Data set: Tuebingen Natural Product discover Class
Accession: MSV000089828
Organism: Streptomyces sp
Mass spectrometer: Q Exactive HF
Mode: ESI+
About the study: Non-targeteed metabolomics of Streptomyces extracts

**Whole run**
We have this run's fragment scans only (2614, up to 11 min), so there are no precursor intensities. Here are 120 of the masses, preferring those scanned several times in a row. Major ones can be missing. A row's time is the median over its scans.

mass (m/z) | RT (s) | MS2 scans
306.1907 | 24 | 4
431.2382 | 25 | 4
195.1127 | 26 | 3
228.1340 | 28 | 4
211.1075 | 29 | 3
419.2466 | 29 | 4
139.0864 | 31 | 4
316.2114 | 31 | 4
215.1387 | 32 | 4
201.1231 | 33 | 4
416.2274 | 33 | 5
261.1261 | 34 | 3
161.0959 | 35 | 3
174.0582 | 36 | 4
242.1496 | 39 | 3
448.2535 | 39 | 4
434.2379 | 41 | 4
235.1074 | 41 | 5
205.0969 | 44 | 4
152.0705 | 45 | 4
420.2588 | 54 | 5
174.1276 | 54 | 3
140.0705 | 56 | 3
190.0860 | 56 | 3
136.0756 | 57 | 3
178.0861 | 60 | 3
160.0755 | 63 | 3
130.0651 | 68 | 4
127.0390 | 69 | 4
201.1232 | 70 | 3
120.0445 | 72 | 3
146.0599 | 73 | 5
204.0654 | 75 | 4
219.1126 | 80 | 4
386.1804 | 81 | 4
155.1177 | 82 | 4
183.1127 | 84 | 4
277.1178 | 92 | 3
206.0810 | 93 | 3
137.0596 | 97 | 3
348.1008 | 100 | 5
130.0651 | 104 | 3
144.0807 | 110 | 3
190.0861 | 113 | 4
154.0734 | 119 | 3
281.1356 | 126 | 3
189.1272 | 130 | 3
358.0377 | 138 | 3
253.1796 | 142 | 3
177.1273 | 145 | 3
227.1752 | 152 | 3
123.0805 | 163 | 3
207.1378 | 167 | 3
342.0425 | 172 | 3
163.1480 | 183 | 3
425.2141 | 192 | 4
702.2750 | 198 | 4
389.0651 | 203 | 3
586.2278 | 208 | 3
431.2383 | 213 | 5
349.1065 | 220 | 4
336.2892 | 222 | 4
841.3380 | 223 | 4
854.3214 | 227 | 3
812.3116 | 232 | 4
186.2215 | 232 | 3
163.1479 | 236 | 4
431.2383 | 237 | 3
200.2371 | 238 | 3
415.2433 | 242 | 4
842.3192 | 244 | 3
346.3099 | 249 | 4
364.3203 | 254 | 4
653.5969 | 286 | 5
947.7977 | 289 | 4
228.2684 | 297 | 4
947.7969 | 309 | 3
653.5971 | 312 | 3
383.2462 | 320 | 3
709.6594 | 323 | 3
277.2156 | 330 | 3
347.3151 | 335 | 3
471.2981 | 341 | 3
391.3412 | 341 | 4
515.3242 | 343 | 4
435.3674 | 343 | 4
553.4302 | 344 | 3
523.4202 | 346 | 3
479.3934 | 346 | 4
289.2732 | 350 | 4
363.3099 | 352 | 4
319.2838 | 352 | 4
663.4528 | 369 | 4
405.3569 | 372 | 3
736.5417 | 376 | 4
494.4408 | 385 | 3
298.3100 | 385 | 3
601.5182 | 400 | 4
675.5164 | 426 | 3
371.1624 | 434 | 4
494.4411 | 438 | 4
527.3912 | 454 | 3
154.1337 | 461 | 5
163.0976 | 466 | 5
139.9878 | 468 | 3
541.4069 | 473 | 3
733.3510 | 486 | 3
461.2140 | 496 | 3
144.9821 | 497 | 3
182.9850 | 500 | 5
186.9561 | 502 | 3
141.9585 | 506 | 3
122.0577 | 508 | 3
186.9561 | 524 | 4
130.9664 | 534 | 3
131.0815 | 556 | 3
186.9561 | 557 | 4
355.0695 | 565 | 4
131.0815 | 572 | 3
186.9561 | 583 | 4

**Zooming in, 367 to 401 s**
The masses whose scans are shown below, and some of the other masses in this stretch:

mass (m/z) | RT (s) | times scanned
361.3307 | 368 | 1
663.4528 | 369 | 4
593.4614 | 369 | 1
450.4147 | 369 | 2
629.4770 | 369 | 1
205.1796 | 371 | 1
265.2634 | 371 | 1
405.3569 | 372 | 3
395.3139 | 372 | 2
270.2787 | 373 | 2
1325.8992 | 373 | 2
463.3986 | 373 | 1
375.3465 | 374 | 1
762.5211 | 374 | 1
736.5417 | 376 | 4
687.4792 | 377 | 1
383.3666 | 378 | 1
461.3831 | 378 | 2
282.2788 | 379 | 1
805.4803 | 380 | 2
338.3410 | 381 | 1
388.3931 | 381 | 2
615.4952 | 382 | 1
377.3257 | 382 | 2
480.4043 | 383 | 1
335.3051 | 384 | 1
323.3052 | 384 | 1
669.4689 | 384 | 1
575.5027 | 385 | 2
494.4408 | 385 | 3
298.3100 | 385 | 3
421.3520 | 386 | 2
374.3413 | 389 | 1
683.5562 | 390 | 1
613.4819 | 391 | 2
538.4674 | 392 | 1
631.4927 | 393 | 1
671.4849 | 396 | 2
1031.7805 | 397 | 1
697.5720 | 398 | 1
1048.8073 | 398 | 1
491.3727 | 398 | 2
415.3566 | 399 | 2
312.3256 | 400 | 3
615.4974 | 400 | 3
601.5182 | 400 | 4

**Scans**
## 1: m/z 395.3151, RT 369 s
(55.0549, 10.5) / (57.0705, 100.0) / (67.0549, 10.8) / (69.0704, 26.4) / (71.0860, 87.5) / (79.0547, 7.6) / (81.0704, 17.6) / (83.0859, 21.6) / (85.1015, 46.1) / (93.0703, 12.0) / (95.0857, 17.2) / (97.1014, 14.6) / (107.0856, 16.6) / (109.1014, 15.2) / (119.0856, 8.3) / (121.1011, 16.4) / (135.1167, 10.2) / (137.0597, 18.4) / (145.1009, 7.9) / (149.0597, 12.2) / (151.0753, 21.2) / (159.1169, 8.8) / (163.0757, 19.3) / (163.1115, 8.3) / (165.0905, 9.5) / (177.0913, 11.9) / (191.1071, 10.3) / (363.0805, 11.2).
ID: Ion C24H43O4+, likely [M+H]+ of C24H42O4; structure open.
Assigned peaks: 55.0549 C4H7+; 57.0705 C4H9+; 67.0549 C5H7+; 69.0704 C5H9+; 71.0860 C5H11+; 79.0547 C6H7+; 81.0704 C6H9+; 83.0859 C6H11+; 85.1015 C6H13+; 93.0703 C7H9+; 95.0857 C7H11+; 97.1014 C7H13+; 107.0856 C8H11+; 109.1014 C8H13+; 119.0856 C9H11+; 121.1011 C9H13+; 135.1167 C10H15+; 137.0597 C8H9O2+; 145.1009 C11H13+; 149.0597 C9H9O2+; 151.0753 C9H11O2+; 159.1169 C12H15+; 163.0757 C10H11O2+; 163.1115 C11H15O+; 165.0905 C10H13O2+; 177.0913 C11H13O2+; 191.1071 C12H15O2+

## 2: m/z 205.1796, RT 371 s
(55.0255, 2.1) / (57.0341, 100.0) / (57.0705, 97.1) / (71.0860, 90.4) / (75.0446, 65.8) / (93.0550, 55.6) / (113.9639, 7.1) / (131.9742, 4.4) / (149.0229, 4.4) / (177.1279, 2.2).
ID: Probably MG O-8:0, C11H24O3, as [M+H]+.
Assigned peaks: 57.0341 C3H5O+; 57.0705 C4H9+; 71.0860 C5H11+; 75.0446 C3H7O2+; 93.0550 C3H9O3+

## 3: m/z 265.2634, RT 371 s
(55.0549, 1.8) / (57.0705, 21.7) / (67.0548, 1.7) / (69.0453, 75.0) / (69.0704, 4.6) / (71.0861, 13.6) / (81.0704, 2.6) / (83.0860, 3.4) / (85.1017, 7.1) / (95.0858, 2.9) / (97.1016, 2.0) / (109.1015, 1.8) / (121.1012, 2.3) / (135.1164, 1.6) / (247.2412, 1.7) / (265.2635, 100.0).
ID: Ion C17H33N2+, likely [M+H]+ of C17H32N2; structure open.
Assigned peaks: 57.0705 C4H9+; 69.0453 C3H5N2+; 69.0704 C5H9+; 71.0861 C5H11+; 83.0860 C6H11+; 85.1017 C6H13+; 265.2635 C17H33N2+ precursor

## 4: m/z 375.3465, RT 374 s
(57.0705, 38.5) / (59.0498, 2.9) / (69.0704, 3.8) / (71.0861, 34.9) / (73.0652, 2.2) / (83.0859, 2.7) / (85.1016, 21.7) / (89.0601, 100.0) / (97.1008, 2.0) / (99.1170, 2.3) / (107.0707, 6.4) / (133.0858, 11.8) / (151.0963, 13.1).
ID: Tentatively 1-[2-[2-(2-butoxyethoxy)ethoxy]ethoxy]dodecane, CCCCCCCCCCCCOCCOCCOCCOCCCC or a related isomer (C22H46O4, [M+H]+). Likely class: Organooxygen compounds.
Assigned peaks: 57.0705 C4H9+; 71.0861 C5H11+; 85.1016 C6H13+; 107.0707 C4H11O3+; 151.0963 C6H15O4+
Chance of each structure for C22H46O4 [M+H]+: 1-[2-[2-(2-butoxyethoxy)ethoxy]ethoxy]dodecane, CCCCCCCCCCCCOCCOCCOCCOCCCC 0.37; 2-[2-(2-hexadecoxyethoxy)ethoxy]ethanol, CCCCCCCCCCCCCCCCOCCOCCOCCO 0.09; other 0.54

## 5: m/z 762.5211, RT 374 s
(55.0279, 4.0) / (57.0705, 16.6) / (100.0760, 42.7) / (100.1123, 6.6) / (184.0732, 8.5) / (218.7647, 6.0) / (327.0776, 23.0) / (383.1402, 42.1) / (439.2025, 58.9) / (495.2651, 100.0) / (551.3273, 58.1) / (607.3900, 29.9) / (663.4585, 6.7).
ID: Fragments with one fitting formula: 100.1123 C6H14N+, 100.0760 C5H10NO+.

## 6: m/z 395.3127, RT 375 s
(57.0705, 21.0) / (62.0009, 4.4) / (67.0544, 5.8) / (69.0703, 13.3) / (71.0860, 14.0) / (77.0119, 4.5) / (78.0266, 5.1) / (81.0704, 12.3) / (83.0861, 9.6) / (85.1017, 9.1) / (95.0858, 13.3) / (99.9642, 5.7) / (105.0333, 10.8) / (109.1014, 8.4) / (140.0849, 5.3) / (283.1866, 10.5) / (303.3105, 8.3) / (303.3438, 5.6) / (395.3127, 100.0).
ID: Ion C22H44NaO4+, likely [M+Na]+ of C22H44O4; structure open. Another ion of the same compound would help confirm this.
Assigned peaks: 57.0705 C4H9+; 67.0544 C5H7+; 69.0703 C5H9+; 71.0860 C5H11+; 81.0704 C6H9+; 83.0861 C6H11+; 85.1017 C6H13+; 95.0858 C7H11+; 109.1014 C8H13+; 395.3127 C22H44NaO4+ precursor

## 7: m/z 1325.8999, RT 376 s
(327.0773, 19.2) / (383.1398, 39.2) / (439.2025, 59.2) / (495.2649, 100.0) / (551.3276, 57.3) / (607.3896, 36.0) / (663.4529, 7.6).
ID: [2M+H]+ of C42H63O4P; best candidate, uncertain: Tris(2,4-di-tert-butylphenyl)phosphate, CC(C)(C)c1ccc(OP(=O)(Oc2ccc(C(C)(C)C)cc2C(C)(C)C)Oc2ccc(C(C)(C)C)cc2C(C)(C)C)c(C(C)(C)C)c1. Likely class: Organic phosphoric acids and derivatives. Another ion of the same compound would help confirm this.
Assigned peaks: 383.1398 C15H29O7P2+; 495.2649 C23H45O7P2+

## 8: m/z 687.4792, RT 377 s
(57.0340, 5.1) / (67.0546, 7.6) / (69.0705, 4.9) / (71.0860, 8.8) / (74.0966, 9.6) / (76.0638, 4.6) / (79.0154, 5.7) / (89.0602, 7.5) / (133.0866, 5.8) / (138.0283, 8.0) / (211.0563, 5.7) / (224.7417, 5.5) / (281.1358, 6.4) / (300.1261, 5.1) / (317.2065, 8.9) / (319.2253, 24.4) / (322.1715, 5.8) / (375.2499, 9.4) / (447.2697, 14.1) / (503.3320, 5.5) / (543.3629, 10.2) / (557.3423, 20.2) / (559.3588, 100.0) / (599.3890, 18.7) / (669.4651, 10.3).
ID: Fragments with one fitting formula: 89.0602 C4H9O2+, 74.0966 C4H12N+, 71.0860 C5H11+, 67.0546 C5H7+, 57.0340 C3H5O+.

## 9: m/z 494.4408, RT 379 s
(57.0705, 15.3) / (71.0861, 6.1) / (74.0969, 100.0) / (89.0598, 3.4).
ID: Tentative composition C27H60NO6+. This spectrum alone may not be enough to confirm it.
Assigned peaks: 57.0705 C4H9+; 71.0861 C5H11+

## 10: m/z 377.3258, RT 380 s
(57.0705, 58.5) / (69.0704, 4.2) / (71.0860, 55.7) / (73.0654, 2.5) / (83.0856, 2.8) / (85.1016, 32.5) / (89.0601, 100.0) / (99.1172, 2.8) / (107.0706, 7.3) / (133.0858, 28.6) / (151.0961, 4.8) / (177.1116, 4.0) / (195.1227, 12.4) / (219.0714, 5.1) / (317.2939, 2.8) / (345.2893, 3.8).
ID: Tentatively 2-[2-[2-(2-tridecoxyethoxy)ethoxy]ethoxy]ethanol, CCCCCCCCCCCCCOCCOCCOCCOCCO or a related isomer (C21H44O5, [M+H]+). Likely class: Organooxygen compounds.
Assigned peaks: 57.0705 C4H9+; 69.0704 C5H9+; 71.0860 C5H11+; 85.1016 C6H13+; 107.0706 C4H11O3+; 151.0961 C6H15O4+; 195.1227 C8H19O5+

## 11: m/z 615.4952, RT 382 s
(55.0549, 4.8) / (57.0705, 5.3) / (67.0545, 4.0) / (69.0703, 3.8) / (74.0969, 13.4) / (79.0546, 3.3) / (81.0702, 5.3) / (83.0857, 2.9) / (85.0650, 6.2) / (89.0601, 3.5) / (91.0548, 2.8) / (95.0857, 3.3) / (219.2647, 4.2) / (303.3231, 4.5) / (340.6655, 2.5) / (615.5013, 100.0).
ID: Fragments with one fitting formula: 95.0857 C7H11+, 89.0601 C4H9O2+, 85.0650 C5H9O+, 83.0857 C6H11+, 81.0702 C6H9+, 79.0546 C6H7+, 74.0969 C4H12N+, 69.0703 C5H9+, 67.0545 C5H7+. Possible markers: 89.0601 (polyethylene glycol unit).

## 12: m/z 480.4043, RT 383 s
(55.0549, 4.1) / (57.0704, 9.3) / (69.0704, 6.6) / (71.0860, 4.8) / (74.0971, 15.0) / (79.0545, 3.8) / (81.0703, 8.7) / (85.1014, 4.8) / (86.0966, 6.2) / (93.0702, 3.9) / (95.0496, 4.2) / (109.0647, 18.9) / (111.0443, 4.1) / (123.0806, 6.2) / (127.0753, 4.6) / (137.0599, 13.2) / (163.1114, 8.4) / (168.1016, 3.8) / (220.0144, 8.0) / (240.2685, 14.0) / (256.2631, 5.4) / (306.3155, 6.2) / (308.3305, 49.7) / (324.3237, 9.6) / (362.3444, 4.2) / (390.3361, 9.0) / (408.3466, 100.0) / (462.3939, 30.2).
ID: Tentative composition C29H54NO4+.
Assigned peaks: 55.0549 C4H7+; 57.0704 C4H9+; 69.0704 C5H9+; 71.0860 C5H11+; 74.0971 C4H12N+; 81.0703 C6H9+; 85.1014 C6H13+; 86.0966 C5H12N+; 95.0496 C6H7O+; 109.0647 C7H9O+; 111.0443 C6H7O2+; 123.0806 C8H11O+; 127.0753 C7H11O2+; 137.0599 C8H9O2+; 163.1114 C11H15O+; 240.2685 C16H34N+; 256.2631 C16H34NO+; 306.3155 C21H40N+; 308.3305 C21H42N+; 390.3361 C25H44NO2+; 408.3466 C25H46NO3+; 462.3939 C29H52NO3+

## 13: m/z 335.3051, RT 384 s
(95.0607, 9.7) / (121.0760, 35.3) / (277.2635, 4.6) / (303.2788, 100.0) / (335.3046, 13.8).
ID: Tentative composition C21H39N2O+.

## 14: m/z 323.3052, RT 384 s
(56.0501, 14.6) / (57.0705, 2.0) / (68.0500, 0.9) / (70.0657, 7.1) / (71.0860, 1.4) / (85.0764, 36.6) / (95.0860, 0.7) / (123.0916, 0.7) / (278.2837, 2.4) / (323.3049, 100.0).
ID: Tentative composition C20H39N2O+.
Assigned peaks: 56.0501 C3H6N+; 57.0705 C4H9+; 70.0657 C4H8N+; 85.0764 C4H9N2+; 278.2837 C19H36N+; 323.3049 C20H39N2O+ precursor

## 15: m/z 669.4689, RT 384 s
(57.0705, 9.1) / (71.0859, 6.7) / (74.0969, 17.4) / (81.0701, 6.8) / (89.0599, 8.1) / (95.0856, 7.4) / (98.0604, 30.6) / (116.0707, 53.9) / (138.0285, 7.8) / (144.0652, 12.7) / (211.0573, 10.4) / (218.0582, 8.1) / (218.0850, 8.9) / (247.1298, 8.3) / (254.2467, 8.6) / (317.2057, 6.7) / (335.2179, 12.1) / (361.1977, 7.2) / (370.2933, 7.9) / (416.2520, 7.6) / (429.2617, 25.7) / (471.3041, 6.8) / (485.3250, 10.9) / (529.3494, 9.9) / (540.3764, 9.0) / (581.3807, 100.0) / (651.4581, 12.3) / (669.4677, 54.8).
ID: Tentative composition C39H66NaO7+. This spectrum alone may not be enough to confirm it.
Assigned peaks: 57.0705 C4H9+; 71.0859 C5H11+; 81.0701 C6H9+; 95.0856 C7H11+; 211.0573 C8H12NaO5+; 247.1298 C13H20NaO3+; 429.2617 C24H38NaO5+; 485.3250 C28H46NaO5+; 529.3494 C30H50NaO6+; 581.3807 C34H54NaO6+; 669.4677 C39H66NaO7+ precursor

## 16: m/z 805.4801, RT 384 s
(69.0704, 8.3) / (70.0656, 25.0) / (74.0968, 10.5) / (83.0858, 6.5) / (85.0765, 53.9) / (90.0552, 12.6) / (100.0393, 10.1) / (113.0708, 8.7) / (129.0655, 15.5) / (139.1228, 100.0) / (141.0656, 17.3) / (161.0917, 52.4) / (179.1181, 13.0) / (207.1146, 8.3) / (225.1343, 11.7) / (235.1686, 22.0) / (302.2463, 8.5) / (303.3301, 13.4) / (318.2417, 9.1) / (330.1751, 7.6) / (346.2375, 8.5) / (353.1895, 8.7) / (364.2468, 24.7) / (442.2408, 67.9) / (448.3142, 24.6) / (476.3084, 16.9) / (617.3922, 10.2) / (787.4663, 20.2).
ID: Ion C39H65N8O10+, likely [M+H]+ of C39H64N8O10; structure open.
Assigned peaks: 69.0704 C5H9+; 70.0656 C4H8N+; 74.0968 C4H12N+; 83.0858 C6H11+; 85.0765 C4H9N2+; 90.0552 C3H8NO2+; 100.0393 C4H6NO2+; 113.0708 C5H9N2O+; 129.0655 C5H9N2O2+; 139.1228 C8H15N2+; 141.0656 C6H9N2O2+; 161.0917 C6H13N2O3+; 179.1181 C10H15N2O+; 346.2375 C21H32NO3+; 364.2468 C17H30N7O2+; 448.3142 C20H42N5O6+; 476.3084 C21H42N5O7+; 617.3922 C33H53N4O7+

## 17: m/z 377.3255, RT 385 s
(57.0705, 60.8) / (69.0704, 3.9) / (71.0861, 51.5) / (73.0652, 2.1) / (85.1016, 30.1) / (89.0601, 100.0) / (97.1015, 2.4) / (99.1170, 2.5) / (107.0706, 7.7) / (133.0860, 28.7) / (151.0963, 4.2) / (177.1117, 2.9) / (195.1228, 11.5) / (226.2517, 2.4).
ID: Tentatively 2-[2-[2-(2-tridecoxyethoxy)ethoxy]ethoxy]ethanol, CCCCCCCCCCCCCOCCOCCOCCOCCO or a related isomer (C21H44O5, [M+H]+). Likely class: Organooxygen compounds.
Assigned peaks: 57.0705 C4H9+; 71.0861 C5H11+; 85.1016 C6H13+; 107.0706 C4H11O3+; 151.0963 C6H15O4+; 195.1228 C8H19O5+

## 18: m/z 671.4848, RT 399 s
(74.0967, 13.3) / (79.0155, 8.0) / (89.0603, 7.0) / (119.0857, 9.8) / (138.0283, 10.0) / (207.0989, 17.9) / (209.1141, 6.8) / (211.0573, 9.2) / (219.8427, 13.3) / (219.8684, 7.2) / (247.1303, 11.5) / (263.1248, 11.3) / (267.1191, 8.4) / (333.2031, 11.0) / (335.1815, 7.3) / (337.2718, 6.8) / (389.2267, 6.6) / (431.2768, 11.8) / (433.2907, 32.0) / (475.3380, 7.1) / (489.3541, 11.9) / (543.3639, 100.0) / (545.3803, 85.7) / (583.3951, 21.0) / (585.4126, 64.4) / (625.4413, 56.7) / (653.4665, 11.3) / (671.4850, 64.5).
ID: Tentative composition C39H68NaO7+. This spectrum alone may not be enough to confirm it.

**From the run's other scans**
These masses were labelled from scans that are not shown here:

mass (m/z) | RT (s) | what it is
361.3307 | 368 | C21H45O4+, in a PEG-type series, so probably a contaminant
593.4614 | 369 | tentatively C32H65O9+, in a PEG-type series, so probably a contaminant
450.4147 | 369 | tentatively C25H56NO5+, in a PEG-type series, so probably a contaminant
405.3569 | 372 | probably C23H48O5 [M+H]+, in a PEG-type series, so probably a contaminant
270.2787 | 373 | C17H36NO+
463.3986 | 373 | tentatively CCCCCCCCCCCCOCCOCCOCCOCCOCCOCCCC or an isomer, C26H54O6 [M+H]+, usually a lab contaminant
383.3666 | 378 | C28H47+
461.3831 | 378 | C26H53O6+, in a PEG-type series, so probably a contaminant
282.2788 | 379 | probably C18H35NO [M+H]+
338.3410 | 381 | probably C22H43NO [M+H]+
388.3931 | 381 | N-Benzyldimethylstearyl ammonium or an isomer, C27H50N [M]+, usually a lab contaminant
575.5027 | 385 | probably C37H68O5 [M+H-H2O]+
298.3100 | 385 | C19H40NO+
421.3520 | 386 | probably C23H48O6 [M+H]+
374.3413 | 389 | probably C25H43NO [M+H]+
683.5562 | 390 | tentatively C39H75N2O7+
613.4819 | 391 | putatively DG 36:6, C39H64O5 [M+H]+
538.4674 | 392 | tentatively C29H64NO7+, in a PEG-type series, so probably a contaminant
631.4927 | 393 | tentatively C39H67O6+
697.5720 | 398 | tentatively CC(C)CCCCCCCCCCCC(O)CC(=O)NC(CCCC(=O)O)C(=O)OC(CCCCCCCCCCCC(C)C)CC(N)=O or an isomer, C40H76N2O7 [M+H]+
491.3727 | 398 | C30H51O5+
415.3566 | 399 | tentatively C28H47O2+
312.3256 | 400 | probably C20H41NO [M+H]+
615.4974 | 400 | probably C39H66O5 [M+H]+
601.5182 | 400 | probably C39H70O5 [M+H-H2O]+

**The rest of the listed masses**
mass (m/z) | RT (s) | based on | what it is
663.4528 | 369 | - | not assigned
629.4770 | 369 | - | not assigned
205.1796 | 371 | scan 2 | likely MG O-8:0, C11H24O3 [M+H]+, though it lies in a PEG-type series
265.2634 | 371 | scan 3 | probably C17H32N2 [M+H]+
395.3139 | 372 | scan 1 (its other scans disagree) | probably C24H42O4 [M+H]+
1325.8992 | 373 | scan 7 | tentatively Tris(2,4-di-tert-butylphenyl)phosphate, C42H63O4P [2M+H]+, usually a lab contaminant
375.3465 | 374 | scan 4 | tentatively 1-[2-[2-(2-butoxyethoxy)ethoxy]ethoxy]dodecane or an isomer, C22H46O4 [M+H]+, usually a lab contaminant
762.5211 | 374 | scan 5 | not assigned
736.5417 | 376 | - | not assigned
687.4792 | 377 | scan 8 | not assigned
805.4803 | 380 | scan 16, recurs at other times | probably C39H64N8O10 [M+H]+ (perhaps background, or a peak's tail)
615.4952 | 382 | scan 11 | not assigned
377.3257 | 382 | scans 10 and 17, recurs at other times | tentatively 2-[2-[2-(2-tridecoxyethoxy)ethoxy]ethoxy]ethanol or an isomer, C21H44O5 [M+H]+, usually a lab contaminant (perhaps background, or a peak's tail)
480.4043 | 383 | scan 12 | tentatively C29H54NO4+
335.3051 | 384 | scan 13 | tentatively C21H39N2O+
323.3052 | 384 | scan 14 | tentatively C20H39N2O+
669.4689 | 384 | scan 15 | tentatively C39H66NaO7+
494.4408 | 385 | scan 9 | tentatively C27H60NO6+, in a PEG-type series, so probably a contaminant
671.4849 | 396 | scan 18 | tentatively C39H68NaO7+
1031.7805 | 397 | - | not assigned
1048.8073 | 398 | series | likely a PEG-type polymer or detergent, one of a series with steps of C2H4O